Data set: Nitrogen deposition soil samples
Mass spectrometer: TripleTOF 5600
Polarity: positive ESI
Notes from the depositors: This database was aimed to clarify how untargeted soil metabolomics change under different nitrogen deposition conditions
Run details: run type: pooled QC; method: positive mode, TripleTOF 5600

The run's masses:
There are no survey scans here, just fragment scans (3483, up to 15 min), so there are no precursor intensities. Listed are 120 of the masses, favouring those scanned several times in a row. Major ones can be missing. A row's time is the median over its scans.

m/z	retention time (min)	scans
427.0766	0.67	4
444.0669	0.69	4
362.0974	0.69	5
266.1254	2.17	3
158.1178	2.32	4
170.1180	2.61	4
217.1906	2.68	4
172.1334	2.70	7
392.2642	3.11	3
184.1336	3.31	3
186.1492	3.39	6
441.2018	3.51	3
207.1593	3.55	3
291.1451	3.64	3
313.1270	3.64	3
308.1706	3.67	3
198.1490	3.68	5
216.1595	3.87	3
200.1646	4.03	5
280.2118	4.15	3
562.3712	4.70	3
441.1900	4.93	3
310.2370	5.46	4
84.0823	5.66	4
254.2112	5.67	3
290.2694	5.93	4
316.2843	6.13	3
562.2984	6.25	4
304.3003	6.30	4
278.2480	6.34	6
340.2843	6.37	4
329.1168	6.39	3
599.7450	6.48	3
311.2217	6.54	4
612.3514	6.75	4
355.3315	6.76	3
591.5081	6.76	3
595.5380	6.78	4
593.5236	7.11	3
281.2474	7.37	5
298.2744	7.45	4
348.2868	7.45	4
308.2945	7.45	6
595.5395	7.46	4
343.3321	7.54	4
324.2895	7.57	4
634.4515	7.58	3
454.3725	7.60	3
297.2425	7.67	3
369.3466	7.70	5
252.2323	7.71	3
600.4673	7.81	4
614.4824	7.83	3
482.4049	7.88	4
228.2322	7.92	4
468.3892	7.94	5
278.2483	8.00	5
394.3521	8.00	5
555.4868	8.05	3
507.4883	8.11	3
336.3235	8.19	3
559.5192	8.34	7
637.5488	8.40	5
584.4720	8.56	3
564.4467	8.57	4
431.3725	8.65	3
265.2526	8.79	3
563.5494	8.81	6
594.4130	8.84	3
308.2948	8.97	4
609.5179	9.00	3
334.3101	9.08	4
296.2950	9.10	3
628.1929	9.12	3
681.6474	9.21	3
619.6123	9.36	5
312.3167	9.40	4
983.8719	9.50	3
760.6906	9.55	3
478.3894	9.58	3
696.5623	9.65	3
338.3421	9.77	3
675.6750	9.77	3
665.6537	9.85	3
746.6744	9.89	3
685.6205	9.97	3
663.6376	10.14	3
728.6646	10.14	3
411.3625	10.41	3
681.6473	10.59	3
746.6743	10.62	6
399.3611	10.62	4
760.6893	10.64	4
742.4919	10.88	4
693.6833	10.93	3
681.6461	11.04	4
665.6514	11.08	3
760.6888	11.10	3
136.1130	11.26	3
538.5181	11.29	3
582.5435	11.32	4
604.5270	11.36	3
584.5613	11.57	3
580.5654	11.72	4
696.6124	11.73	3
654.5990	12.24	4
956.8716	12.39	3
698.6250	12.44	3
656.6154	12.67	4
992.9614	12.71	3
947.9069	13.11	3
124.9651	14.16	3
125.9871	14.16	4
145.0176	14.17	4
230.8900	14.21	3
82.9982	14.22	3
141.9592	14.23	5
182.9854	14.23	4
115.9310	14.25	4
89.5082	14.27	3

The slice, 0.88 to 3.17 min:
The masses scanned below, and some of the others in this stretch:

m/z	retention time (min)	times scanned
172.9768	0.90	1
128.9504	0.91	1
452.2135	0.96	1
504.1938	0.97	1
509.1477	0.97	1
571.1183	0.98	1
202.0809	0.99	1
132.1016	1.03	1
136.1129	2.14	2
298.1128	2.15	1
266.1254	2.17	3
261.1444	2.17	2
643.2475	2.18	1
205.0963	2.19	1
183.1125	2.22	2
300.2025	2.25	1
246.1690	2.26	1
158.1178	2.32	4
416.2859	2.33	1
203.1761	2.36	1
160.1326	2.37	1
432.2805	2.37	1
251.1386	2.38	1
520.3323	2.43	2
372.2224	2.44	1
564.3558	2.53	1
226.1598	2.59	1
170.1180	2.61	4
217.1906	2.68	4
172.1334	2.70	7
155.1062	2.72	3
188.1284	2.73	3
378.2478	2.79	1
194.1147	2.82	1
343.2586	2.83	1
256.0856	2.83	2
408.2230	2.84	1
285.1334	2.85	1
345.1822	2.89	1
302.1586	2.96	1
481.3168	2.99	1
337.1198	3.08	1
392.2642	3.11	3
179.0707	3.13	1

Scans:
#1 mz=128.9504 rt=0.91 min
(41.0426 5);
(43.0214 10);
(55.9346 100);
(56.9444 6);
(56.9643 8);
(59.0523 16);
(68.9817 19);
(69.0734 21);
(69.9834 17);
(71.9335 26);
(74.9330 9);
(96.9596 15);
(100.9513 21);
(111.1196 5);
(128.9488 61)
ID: Likely inorganic or metal-containing ion. This scan alone may not settle the call.

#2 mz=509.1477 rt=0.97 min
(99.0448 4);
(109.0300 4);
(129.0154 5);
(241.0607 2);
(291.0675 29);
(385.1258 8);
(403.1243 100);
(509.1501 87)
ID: Ion C18H30NaO15+, likely [M+Na]+ of C18H30O15; structure open.
Peak assignments:
  509.1501: precursor
  291.0675: C9H16NaO9+
  129.0154: C3H6NaO4+
  109.0300: C6H5O2+
  99.0448: C5H7O2+

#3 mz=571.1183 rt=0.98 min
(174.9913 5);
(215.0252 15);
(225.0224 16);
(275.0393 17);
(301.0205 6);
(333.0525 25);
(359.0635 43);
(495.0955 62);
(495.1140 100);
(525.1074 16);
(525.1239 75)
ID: No annotation.

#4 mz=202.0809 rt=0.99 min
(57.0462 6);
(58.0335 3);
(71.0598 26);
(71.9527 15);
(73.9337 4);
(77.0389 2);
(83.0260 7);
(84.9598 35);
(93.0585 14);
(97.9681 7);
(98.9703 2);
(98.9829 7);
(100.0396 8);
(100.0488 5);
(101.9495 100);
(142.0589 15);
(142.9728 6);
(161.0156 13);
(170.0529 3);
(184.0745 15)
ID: Neutral losses: C2H4O2 to 142.0589. By mass alone: 71.0598 C3H7N2+, 57.0462 C2H5N2+.

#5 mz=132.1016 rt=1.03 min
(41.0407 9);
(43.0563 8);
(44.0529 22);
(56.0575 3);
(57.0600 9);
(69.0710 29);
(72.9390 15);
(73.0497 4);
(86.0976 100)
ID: Ion C6H14NO2+, likely [M+H]+ of C6H13NO2; structure open. This scan alone may not settle the call.
Peak assignments:
  86.0976: C5H12N+
  69.0710: C5H9+

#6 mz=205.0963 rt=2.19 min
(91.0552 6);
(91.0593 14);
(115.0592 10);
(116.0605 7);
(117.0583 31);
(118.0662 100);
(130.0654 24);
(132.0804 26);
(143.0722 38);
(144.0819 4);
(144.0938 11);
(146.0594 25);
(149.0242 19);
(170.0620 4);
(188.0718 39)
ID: Ion C11H13N2O2+, likely [M+H]+ of C11H12N2O2; structure open.
Peak assignments:
  188.0718: C11H10NO2+
  170.0620: C11H8NO+
  146.0594: C9H8NO+
  132.0804: C9H10N+
  130.0654: C9H8N+
  118.0662: C8H8N+
  91.0552: C7H7+

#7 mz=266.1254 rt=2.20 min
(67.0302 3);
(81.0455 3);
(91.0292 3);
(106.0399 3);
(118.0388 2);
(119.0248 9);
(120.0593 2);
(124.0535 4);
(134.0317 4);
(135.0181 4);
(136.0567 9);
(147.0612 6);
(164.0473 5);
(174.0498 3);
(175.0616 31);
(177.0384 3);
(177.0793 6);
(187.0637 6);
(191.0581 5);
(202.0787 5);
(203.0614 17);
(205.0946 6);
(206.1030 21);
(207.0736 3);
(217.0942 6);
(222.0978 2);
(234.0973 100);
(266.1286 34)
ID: Ion C11H16N5O3+, likely [M+H]+ of C11H15N5O3; structure open.
Peak assignments:
  266.1286: precursor
  234.0973: C10H12N5O2+
  206.1030: C9H12N5O+
  191.0581: C8H7N4O2+
  175.0616: C8H7N4O+

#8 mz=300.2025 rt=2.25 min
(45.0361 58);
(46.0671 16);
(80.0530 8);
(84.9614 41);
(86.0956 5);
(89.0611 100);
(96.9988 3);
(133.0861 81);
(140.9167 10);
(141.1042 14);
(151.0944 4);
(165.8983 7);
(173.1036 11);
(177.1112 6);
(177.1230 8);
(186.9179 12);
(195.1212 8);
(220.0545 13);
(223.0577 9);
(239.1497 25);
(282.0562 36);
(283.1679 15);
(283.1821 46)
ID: Ion formula probably C12H30NO7+. This scan alone may not settle the call.

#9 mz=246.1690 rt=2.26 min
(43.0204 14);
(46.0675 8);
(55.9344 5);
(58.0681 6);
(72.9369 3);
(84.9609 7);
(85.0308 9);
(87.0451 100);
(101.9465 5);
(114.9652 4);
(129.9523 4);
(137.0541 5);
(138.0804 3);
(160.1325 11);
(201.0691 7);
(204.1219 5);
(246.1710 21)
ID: By mass alone: 87.0451 C4H7O2+. Candidate ion formulas, none certain: C12H24NO4+ 0.15.

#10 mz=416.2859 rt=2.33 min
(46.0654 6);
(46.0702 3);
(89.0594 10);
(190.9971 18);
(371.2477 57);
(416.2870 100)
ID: By mass alone: 89.0594 C4H9O2+, 46.0654 C2H8N+. Commonly read as 89.0594 (polyethylene glycol unit), though other structures fit. Candidate ion formulas, none certain: C22H42NO4S+ 0.09.

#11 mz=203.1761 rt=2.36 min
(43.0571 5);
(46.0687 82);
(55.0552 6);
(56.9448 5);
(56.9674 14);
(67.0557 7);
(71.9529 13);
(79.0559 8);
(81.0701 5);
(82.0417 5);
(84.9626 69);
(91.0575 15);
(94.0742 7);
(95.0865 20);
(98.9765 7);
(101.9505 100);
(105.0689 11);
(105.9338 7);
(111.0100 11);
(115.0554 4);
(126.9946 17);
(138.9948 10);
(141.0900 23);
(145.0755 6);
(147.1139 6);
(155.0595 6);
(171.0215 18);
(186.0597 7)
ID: By mass alone: 95.0865 C7H11+, 67.0557 C5H7+, 55.0552 C4H7+.

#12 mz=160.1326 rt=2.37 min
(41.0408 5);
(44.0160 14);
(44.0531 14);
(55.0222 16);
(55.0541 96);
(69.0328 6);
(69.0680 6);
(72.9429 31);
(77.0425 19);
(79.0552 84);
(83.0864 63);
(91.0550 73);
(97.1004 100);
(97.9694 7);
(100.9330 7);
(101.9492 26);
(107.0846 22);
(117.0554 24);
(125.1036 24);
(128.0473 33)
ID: The ion is C8H18NO2+.
Peak assignments:
  107.0846: C8H11+
  97.1004: C7H13+
  83.0864: C6H11+
  79.0552: C6H7+
  69.0328: C4H5O+
  55.0541: C4H7+

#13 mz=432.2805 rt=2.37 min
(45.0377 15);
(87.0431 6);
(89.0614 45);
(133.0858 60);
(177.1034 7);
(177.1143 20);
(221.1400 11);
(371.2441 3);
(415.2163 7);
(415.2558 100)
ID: [M+NH4]+ of C18H38O10, probably Nonaethylene glycol, OCCOCCOCCOCCOCCOCCOCCOCCOCCO.
Ranked candidates for C18H38O10 [M+NH4]+:
  Nonaethylene glycol, OCCOCCOCCOCCOCCOCCOCCOCCOCCO, p=85%
  something else, p=15%
Peak assignments:
  415.2558: C18H39O10+
  221.1400: C10H21O5+ (*CCOCCOCCOCCOCCO)
  177.1143: C8H17O4+ (*CCOCCOCCOCCO)
  133.0858: C6H13O3+ (*CCOCCOCCO)
  89.0614: C4H9O2+ (*CCOCCO)
  87.0431: C4H7O2+

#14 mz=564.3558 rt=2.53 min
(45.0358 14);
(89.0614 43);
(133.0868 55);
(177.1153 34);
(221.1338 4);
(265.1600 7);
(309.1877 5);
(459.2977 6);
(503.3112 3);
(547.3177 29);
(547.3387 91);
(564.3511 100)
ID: Precursor ion composition C24H54NO13+; no structure assigned.
Peak assignments:
  547.3387: C24H51O13+
  309.1877: C21H25O2+
  265.1600: C19H21O+
  221.1338: C17H17+
  133.0868: C6H13O3+
  89.0614: C4H9O2+

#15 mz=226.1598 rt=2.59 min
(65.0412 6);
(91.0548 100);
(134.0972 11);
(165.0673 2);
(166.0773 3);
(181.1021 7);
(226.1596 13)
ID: The ion is C16H20N+.
Peak assignments:
  226.1596: precursor
  181.1021: C14H13+
  134.0972: C9H12N+
  91.0548: C7H7+

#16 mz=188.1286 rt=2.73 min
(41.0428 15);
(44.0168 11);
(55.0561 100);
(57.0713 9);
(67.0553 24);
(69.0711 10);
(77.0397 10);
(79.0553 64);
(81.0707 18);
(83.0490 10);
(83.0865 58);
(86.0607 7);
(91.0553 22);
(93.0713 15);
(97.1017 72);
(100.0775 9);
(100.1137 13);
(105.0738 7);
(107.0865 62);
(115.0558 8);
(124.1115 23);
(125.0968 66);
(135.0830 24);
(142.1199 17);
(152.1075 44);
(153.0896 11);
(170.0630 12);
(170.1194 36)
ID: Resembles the [M+H]+ spectrum of Azelaic acid (O=C(O)CCCCCCCC(=O)O, m/z 189.1121); the precursor differs by +HN -O. Ion C9H18NO3+, neutral C9H17NO3. Reads as O replaced by NH (such as acid to amide). The scaffold is a hypothesis.
Peak assignments:
  170.1194: C9H16NO2+
  153.0896: C9H13O2+
  152.1075: C9H14NO+
  125.0968: C8H13O+
  124.1115: C8H14N+
  107.0865: C8H11+
  100.1137: C6H14N+
  100.0775: C5H10NO+
  97.1017: C7H13+
  93.0713: C7H9+
  91.0553: C7H7+
  86.0607: C4H8NO+
  83.0865: C6H11+
  83.0490: C5H7O+
  81.0707: C6H9+
  79.0553: C6H7+
  69.0711: C5H9+
  67.0553: C5H7+
  57.0713: C4H9+
  55.0561: C4H7+

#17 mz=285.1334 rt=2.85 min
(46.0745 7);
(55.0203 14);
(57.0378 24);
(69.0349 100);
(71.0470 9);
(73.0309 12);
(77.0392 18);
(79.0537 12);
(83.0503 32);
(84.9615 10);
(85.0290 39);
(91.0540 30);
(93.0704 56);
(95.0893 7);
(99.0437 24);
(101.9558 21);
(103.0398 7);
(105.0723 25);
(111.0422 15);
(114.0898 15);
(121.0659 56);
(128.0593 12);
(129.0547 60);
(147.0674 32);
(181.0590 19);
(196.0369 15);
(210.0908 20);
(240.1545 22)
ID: Ion C14H21O6+, likely [M+H]+ of C14H20O6; structure open.
Peak assignments:
  147.0674: C6H11O4+
  129.0547: C6H9O3+
  121.0659: C8H9O+
  103.0398: C4H7O3+
  99.0437: C5H7O2+
  93.0704: C7H9+
  91.0540: C7H7+
  85.0290: C4H5O2+
  83.0503: C5H7O+
  79.0537: C6H7+
  77.0392: C6H5+
  69.0349: C4H5O+

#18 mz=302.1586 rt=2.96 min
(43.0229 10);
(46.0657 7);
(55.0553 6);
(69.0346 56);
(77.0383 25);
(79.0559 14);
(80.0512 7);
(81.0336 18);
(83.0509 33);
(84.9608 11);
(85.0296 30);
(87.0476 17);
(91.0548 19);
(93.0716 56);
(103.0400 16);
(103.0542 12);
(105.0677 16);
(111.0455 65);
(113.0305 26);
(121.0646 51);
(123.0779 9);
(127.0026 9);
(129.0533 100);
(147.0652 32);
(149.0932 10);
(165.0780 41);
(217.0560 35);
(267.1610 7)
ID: Ion C14H24NO6+, likely [M+NH4]+ of C14H20O6; structure open.
Ranked candidates for C14H20O6 [M+NH4]+:
  Cc1ccc(C2OC(CO)C(O)C(C(O)CO)O2)cc1, p=16%
  Cc1ccc(C2OCC(O)C(C(O)C(O)CO)O2)cc1, p=12%
  something else, p=72%
Peak assignments:
  165.0780: C6H13O5+
  147.0652: C6H11O4+
  129.0533: C6H9O3+
  127.0026: C5H3O4+
  121.0646: C8H9O+
  111.0455: C6H7O2+
  103.0542: C8H7+
  103.0400: C4H7O3+
  93.0716: C7H9+
  91.0548: C7H7+
  85.0296: C4H5O2+
  83.0509: C5H7O+
  81.0336: C5H5O+
  79.0559: C6H7+
  77.0383: C6H5+
  69.0346: C4H5O+
  55.0553: C4H7+

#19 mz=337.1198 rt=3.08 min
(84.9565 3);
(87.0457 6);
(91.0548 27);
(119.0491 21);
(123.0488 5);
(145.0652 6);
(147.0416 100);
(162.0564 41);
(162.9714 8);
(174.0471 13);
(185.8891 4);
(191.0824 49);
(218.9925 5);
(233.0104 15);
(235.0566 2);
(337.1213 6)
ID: The ion is C19H17N2O4+.
Peak assignments:
  337.1213: precursor
  191.0824: C10H11N2O2+
  162.0564: C9H8NO2+
  147.0416: C4H7N2O4+
  145.0652: C10H9O+
  119.0491: C8H7O+
  91.0548: C7H7+
  87.0457: C4H7O2+

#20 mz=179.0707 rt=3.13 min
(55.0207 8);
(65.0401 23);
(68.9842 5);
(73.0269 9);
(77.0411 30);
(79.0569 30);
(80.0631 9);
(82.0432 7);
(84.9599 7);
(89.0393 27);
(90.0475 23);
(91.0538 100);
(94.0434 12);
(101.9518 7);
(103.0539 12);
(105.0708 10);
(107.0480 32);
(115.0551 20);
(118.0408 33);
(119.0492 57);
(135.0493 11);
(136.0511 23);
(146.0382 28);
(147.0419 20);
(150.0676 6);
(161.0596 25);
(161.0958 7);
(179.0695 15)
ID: Ion C10H11O3+, likely [M+H]+ of C10H10O3; structure open.
Ranked candidates for C10H10O3 [M+H]+:
  Coniferyl aldehyde, COc1cc(C=CC=O)ccc1O, p=14%
  3-(3-hydroxy-4-methoxyphenyl)prop-2-enal, COc1ccc(C=CC=O)cc1O, p=14%
  3-(2-hydroxy-3-methoxyphenyl)prop-2-enal, COc1cccc(C=CC=O)c1O, p=5%
  3-(3-hydroxy-2-methoxyphenyl)prop-2-enal, COc1c(O)cccc1C=CC=O, p=4%
  something else, p=63%
Peak assignments:
  179.0695: precursor
  161.0596: C10H9O2+
  119.0492: C8H7O+
  115.0551: C9H7+
  107.0480: C7H7O+
  105.0708: C8H9+
  103.0539: C8H7+
  91.0538: C7H7+
  89.0393: C7H5+
  73.0269: C3H5O2+
  65.0401: C5H5+

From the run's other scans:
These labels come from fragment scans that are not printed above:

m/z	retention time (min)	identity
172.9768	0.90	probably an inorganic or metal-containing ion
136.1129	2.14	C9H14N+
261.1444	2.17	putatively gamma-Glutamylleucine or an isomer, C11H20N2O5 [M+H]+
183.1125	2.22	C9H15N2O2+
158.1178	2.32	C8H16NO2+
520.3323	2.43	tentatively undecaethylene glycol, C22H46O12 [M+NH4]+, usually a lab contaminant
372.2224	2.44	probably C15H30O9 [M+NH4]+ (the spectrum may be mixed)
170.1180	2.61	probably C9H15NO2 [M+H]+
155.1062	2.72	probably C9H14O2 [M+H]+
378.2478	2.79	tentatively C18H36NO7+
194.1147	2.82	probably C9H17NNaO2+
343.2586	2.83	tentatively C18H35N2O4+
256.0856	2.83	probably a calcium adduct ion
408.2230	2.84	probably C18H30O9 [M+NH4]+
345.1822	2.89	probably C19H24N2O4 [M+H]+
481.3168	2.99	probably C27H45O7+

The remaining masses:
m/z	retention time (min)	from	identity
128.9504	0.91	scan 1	probably an inorganic or metal-containing ion
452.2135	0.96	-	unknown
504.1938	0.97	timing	probably [M+NH4]+ of the molecule that gives 509.1477 (C18H30O15)
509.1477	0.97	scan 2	probably C18H30O15 [M+Na]+
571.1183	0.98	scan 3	unknown
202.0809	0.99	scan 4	unknown
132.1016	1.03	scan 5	probably C6H13NO2 [M+H]+
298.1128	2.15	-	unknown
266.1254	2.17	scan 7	probably C11H15N5O3 [M+H]+
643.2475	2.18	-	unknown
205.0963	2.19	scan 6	probably C11H12N2O2 [M+H]+
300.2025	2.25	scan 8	tentatively C12H30NO7+
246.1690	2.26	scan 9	unknown
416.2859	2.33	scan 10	unknown
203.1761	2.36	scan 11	unknown
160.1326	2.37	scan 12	C8H18NO2+
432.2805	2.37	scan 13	likely Nonaethylene glycol, C18H38O10 [M+NH4]+, usually a lab contaminant
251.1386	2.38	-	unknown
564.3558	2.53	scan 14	C24H54NO13+
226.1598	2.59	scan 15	C16H20N+
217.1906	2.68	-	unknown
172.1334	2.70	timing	probably [M+NH4]+ of the molecule that gives 155.1062 (C9H14O2)
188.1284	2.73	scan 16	probably C9H17NO3 [M+H]+
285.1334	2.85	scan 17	probably C14H20O6 [M+H]+
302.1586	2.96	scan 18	probably C14H20O6 [M+NH4]+
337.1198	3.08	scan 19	C19H17N2O4+
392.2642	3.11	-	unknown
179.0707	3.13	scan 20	probably C10H10O3 [M+H]+

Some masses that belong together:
- At 0.97 min, 2 masses probably come from one molecule, C18H30O15: 509.1477 [M+Na]+ and 504.1938 [M+NH4]+.
- At 2.72 min, 2 masses probably come from one molecule, C9H14O2: 155.1062 [M+H]+ and 172.1334 [M+NH4]+.